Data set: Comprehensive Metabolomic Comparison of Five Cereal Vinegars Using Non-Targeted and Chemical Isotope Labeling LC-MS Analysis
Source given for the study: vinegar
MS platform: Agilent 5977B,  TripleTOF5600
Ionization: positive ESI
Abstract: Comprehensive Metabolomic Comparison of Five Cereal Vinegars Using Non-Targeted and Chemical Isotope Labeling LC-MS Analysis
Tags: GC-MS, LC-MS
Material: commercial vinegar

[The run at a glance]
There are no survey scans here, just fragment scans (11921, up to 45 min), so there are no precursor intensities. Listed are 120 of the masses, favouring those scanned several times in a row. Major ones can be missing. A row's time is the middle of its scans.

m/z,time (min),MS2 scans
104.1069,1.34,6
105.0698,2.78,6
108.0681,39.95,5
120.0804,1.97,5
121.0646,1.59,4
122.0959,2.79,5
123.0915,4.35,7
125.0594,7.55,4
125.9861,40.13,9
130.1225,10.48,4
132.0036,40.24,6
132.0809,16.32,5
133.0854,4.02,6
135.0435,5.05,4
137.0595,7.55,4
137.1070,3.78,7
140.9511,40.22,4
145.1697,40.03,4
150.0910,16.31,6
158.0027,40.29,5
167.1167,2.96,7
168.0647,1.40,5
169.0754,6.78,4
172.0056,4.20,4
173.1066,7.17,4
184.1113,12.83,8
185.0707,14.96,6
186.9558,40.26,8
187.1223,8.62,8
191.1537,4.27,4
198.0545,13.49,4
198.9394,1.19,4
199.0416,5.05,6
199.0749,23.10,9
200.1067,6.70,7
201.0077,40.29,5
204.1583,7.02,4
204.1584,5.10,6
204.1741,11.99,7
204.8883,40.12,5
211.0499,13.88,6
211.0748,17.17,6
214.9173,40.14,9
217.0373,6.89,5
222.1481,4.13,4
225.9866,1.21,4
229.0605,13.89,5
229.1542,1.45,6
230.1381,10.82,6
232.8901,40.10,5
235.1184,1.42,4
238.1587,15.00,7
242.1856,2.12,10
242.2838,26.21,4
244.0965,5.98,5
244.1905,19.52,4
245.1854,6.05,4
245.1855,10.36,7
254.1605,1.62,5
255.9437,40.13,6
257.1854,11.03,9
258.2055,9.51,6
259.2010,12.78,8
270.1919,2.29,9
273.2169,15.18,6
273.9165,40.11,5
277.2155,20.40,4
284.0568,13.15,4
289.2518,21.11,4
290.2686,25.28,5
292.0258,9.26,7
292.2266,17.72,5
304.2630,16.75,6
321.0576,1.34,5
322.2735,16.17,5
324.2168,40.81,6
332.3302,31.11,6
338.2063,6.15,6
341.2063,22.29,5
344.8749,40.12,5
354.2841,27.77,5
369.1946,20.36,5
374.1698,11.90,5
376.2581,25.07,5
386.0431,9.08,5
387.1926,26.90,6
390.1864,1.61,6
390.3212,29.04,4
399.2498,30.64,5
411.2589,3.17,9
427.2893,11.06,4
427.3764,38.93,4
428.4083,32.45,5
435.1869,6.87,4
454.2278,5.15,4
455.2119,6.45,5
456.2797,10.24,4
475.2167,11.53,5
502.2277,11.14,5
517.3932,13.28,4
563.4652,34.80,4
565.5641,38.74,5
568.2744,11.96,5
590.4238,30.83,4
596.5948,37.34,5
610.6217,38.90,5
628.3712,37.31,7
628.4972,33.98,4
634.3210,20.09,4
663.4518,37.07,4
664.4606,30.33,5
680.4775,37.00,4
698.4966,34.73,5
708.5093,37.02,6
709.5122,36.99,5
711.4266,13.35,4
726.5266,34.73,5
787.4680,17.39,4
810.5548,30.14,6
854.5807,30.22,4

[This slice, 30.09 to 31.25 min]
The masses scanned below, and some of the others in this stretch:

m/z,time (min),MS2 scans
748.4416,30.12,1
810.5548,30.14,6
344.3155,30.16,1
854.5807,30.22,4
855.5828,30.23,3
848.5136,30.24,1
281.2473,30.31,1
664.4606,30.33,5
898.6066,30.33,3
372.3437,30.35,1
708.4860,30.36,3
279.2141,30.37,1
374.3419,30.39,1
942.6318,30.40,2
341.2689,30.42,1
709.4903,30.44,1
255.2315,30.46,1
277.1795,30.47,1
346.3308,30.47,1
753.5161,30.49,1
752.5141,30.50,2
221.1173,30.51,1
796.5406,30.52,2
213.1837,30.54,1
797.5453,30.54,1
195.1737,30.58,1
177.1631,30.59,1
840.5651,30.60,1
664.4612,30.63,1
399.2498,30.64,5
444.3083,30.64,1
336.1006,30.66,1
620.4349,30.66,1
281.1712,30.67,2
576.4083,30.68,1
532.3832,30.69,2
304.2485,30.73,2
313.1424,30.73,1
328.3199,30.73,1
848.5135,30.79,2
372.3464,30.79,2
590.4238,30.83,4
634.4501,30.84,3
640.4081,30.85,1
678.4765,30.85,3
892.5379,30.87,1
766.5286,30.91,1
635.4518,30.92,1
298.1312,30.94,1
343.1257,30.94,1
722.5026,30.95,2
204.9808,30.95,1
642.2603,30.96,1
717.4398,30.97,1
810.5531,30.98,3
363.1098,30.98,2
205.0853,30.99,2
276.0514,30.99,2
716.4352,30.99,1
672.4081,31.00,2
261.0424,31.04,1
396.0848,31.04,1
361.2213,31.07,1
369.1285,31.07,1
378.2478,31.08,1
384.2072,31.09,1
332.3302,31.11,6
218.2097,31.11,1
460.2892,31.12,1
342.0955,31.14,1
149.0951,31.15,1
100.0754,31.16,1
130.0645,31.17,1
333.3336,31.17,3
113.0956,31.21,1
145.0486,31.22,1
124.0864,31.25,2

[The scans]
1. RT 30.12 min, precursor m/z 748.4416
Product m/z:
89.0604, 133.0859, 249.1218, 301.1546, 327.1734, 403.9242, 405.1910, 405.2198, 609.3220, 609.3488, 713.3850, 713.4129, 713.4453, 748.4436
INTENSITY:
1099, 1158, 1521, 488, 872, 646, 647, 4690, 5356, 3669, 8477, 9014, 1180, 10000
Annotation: Small ions: 89.0604 C4H9O2+. Formula: undetermined. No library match.

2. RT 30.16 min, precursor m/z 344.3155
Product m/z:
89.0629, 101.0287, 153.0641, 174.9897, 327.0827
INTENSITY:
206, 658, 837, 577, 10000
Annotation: Best ion formula, uncertain: C20H42NO3+. Some main peaks are unassigned, so the spectrum may be mixed.

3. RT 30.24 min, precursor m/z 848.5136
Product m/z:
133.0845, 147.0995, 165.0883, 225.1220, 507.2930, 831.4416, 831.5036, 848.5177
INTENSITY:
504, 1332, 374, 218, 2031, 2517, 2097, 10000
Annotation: Best ion formula, uncertain: C41H79KNO14+. Another ion of the same compound would help confirm this.

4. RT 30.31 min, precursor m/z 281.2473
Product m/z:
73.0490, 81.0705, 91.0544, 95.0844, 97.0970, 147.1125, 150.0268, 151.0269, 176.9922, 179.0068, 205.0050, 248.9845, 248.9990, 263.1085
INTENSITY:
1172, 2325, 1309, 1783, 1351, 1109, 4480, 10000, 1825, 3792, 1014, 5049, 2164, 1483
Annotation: Best ion formula, uncertain: C18H33O2+. Some main peaks are unassigned, so the spectrum may be mixed.

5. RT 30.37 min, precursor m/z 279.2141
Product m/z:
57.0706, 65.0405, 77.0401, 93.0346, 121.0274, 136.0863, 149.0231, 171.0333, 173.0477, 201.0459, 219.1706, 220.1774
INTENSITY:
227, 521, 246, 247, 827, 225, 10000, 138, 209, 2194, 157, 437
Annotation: Best ion formula, uncertain: C17H28NO2+. What was isolated is the M+1 isotope of that ion.

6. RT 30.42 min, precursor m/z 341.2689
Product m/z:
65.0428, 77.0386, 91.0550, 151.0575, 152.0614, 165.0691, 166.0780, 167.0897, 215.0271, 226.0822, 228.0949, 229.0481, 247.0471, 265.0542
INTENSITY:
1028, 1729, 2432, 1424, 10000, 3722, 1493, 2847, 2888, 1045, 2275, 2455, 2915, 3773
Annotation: Small ions: 91.0550 C7H7+, 77.0386 C6H5+. Commonly read as 91.0550 (benzyl or tropylium), though other structures fit. Formula: undetermined. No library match.

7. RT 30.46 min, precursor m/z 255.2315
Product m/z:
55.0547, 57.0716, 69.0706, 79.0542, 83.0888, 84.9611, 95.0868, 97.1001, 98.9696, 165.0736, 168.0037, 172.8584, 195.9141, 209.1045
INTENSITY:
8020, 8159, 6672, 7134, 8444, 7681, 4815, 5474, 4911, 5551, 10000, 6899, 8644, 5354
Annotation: The ion is C16H31O2+. Some main peaks are unassigned, so the spectrum may be mixed.

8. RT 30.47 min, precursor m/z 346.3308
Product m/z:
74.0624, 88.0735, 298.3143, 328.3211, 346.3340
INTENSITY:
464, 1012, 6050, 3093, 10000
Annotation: Mass differences fit H2O to 328.3211. The ion is C20H44NO3+.

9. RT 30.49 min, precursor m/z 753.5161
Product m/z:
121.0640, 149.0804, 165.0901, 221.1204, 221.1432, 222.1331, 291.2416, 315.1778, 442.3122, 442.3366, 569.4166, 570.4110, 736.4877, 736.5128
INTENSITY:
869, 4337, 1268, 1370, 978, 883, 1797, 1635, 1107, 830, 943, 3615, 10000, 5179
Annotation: Best ion formula, uncertain: C38H74NO13+. What was isolated is the M+1 isotope of that ion.

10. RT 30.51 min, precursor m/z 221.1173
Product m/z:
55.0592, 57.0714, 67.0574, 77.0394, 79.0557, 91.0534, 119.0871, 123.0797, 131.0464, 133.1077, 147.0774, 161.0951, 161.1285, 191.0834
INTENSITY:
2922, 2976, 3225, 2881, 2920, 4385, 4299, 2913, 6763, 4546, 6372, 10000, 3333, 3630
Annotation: Best ion formula, uncertain: C13H17O3+. Some main peaks are unassigned, so the spectrum may be mixed.

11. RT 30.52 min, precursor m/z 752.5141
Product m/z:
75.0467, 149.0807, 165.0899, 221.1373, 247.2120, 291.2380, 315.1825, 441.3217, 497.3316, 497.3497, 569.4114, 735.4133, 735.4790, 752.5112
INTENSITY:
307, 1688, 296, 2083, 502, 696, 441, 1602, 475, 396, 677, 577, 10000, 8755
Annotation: Likely formula C38H70O13 ([M+NH4]+, ion C38H74NO13+).

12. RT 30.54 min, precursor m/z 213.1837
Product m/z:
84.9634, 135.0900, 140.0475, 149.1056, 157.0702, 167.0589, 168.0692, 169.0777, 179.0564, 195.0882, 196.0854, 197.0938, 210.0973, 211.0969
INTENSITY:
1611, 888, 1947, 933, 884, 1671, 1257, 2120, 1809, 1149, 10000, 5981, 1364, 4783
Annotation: Best ion formula, uncertain: C13H25O2+. Another ion of the same compound would help confirm this. Some main peaks are unassigned, so the spectrum may be mixed.

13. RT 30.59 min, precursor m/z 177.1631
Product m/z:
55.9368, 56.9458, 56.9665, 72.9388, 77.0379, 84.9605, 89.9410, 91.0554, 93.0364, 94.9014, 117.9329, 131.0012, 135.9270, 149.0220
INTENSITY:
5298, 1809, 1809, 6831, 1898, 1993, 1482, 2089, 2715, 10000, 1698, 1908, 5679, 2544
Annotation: The ion is C13H21+. Another ion of the same compound would help confirm this. Some main peaks are unassigned, so the spectrum may be mixed.

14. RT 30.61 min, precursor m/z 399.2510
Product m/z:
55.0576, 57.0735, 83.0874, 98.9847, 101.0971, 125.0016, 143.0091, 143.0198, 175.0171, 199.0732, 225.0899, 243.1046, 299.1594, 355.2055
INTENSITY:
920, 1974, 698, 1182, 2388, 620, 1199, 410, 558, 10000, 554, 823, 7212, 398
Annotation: C18H39O7P, seen as [M+H]+. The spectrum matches Tri(butoxyethyl)phosphate, CCCCOCCOP(=O)(OCCOCCCC)OCCOCCCC (MSI level 2). A positional isomer or stereoisomer could give the same spectrum.

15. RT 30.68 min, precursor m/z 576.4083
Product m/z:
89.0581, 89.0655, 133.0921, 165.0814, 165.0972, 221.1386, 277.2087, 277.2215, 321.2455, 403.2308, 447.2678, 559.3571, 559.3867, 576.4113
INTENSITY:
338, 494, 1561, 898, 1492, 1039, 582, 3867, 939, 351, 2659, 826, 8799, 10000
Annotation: Mass differences fit NH3 to 559.3867. The ion is C30H58NO9+. This scan alone may not settle the call.

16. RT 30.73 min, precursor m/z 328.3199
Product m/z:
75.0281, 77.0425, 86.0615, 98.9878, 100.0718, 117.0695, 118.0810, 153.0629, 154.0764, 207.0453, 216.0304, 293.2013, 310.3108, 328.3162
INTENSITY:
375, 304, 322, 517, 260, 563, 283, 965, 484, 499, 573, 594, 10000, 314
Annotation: Mass differences fit H2O to 310.3108. Small ions: 117.0695 C9H9+. Formula candidates: C20H42NO2+ 0.91. The first would be C20H41NO2 as [M+H]+. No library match.

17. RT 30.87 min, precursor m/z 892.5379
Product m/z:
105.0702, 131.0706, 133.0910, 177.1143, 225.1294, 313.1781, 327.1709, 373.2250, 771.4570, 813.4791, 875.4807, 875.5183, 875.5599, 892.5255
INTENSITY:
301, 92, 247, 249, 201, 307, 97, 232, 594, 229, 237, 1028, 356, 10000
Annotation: Mass differences fit NH3 to 875.5183. Small ions: 105.0702 C8H9+. Formula: undetermined. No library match.

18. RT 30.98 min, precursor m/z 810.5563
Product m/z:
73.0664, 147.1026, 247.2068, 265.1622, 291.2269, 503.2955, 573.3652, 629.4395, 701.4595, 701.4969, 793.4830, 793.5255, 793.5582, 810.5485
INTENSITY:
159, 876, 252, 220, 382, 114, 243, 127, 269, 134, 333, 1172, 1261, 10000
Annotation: Small ions: 147.1026 C7H15O3+. Formula: undetermined. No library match.

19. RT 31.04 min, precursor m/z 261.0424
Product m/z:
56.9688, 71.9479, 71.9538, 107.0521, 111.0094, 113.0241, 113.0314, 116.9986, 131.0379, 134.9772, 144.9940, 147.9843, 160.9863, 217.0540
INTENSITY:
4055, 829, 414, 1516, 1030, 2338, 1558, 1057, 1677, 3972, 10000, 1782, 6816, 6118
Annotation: Reads as calcium adduct ion (CaC12H13O4+).

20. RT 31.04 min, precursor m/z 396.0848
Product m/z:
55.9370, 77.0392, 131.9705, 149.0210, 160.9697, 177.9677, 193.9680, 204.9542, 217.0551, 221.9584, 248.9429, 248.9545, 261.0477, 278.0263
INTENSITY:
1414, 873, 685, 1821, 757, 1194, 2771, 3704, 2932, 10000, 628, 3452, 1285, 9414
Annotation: Reads as inorganic or metal-containing ion. This scan alone may not settle the call.

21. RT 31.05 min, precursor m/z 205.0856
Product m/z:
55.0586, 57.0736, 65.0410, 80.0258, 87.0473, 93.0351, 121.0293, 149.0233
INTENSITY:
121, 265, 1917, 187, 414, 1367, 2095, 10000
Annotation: Mass differences fit C4H8 to 149.0233. [M+H-H2O]+ of C12H14O4; best candidate, uncertain: Monobutyl phthalate, CCCCOC(=O)c1ccccc1C(=O)O. Class: Benzene and substituted derivatives.
Candidates for C12H14O4 [M+H-H2O]+, with the chance of each:
Monobutyl phthalate, CCCCOC(=O)c1ccccc1C(=O)O (69%)
other (31%)

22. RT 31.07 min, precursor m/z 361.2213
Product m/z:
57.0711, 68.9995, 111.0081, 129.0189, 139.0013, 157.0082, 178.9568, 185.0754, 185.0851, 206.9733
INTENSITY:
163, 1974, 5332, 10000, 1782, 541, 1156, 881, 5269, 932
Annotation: Tentatively Tributyl citrate, CCCCOC(=O)CC(O)(CC(=O)OCCCC)C(=O)OCCCC or a related isomer (C18H32O7, [M+H]+). Another ion of the same compound would help confirm this.

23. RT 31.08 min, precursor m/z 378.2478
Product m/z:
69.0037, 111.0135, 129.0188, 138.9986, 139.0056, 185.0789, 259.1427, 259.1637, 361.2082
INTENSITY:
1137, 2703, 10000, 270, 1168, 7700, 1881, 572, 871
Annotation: The ion is C18H36NO7+. This scan alone may not settle the call. Some main peaks are unassigned, so the spectrum may be mixed.

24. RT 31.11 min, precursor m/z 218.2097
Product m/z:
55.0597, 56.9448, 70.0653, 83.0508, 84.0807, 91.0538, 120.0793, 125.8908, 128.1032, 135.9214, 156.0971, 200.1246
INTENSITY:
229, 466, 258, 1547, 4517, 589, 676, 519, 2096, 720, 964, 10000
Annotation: Formula: undetermined. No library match.

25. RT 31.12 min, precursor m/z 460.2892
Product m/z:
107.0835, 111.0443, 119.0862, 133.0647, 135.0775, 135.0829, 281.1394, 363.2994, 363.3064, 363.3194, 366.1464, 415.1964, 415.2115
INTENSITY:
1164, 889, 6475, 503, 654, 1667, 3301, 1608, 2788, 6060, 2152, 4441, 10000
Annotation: Best ion formula, uncertain: C23H42NO8+. This spectrum alone may not be enough to confirm it. Some main peaks are unassigned, so the spectrum may be mixed.

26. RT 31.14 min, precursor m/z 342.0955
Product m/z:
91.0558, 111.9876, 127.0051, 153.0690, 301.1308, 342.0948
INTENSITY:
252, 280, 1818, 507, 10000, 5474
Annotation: Best ion formula, uncertain: C19H18O4P+. What was isolated is the M+1 isotope of that ion.

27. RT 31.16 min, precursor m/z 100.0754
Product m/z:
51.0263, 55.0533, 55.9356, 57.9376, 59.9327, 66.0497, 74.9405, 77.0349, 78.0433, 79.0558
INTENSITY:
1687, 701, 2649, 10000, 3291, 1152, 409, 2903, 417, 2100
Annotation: Best ion formula, uncertain: C5H10NO+. Some main peaks are unassigned, so the spectrum may be mixed.

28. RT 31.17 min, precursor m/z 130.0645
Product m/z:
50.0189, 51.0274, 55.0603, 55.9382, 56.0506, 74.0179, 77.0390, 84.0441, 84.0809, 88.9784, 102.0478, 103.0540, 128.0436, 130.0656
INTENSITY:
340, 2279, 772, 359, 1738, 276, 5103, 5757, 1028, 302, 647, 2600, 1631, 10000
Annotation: Mass differences fit HCN to 103.0540. The ion is C9H8N+.

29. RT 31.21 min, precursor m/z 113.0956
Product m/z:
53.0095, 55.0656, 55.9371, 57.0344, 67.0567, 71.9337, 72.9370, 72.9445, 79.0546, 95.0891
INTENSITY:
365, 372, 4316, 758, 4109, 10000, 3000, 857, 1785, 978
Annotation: Reads as inorganic or metal-containing ion.

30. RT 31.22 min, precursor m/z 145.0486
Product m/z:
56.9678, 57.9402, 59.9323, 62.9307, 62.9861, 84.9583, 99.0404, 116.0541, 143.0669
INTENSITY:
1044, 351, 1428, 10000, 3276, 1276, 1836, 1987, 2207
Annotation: Best ion formula, uncertain: C6H9O4+. Some main peaks are unassigned, so the spectrum may be mixed.

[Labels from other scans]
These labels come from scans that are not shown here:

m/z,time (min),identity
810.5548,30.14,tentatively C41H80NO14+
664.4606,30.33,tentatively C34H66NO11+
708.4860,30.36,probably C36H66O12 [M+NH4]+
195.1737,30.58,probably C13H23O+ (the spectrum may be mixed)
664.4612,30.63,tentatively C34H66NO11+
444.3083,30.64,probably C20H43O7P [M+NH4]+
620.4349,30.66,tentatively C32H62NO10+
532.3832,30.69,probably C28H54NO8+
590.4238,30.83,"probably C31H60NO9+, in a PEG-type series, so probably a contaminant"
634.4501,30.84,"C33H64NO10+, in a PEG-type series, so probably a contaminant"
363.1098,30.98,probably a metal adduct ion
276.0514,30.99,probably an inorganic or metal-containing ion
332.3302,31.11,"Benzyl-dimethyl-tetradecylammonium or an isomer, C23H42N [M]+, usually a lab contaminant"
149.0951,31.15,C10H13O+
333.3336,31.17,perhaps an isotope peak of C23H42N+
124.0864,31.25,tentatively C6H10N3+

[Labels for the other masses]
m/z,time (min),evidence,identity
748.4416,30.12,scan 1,unknown
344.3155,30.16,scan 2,tentatively C20H42NO3+ (the spectrum may be mixed)
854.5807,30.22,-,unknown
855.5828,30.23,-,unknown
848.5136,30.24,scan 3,tentatively C41H79KNO14+
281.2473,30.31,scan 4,tentatively C18H33O2+ (the spectrum may be mixed)
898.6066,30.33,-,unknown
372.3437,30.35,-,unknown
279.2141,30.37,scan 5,perhaps an isotope peak of C17H28NO2+
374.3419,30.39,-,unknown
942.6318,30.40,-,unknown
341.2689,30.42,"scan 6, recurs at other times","unknown (perhaps background, or a peak's tail)"
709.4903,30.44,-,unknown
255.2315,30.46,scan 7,probably C16H31O2+ (the spectrum may be mixed)
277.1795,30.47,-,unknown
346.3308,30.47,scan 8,probably C20H44NO3+
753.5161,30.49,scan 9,perhaps an isotope peak of C38H74NO13+
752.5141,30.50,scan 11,probably C38H70O13 [M+NH4]+
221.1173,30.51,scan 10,tentatively C13H17O3+ (the spectrum may be mixed)
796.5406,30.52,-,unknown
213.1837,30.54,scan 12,tentatively C13H25O2+ (the spectrum may be mixed)
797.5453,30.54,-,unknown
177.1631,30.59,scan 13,probably C13H21+ (the spectrum may be mixed)
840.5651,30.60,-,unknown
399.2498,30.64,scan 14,"putatively Tri(butoxyethyl)phosphate, C18H39O7P [M+H]+, usually a lab contaminant"
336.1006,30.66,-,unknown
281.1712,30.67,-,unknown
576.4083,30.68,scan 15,probably C30H58NO9+
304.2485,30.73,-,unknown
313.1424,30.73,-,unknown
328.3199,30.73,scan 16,unknown
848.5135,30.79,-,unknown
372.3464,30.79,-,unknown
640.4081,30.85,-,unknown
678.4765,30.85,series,"likely an ethoxylated polymer, in a series 44.026 Da apart in neutral mass"
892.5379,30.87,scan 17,unknown
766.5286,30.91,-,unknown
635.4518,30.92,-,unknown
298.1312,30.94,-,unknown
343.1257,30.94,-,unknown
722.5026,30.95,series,"likely an ethoxylated polymer, in a series 44.026 Da apart in neutral mass"
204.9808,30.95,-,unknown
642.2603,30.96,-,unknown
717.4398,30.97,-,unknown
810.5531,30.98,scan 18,unknown
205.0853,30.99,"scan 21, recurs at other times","tentatively Monobutyl phthalate, C12H14O4 [M+H-H2O]+, usually a lab contaminant (perhaps background, or a peak's tail)"
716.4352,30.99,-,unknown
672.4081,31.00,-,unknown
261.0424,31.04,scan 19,probably a calcium adduct ion
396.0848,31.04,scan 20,probably an inorganic or metal-containing ion
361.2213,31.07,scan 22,"tentatively Tributyl citrate or an isomer, C18H32O7 [M+H]+, usually a lab contaminant"
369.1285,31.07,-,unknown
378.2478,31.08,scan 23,probably C18H36NO7+ (the spectrum may be mixed)
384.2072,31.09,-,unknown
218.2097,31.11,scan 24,unknown
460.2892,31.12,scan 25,tentatively C23H42NO8+ (the spectrum may be mixed)
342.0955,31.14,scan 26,perhaps an isotope peak of C19H18O4P+
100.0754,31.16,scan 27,tentatively C5H10NO+ (the spectrum may be mixed)
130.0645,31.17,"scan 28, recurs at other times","probably C9H8N+ (perhaps background, or a peak's tail)"
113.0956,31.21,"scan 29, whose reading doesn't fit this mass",unknown
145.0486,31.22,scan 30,tentatively C6H9O4+ (the spectrum may be mixed)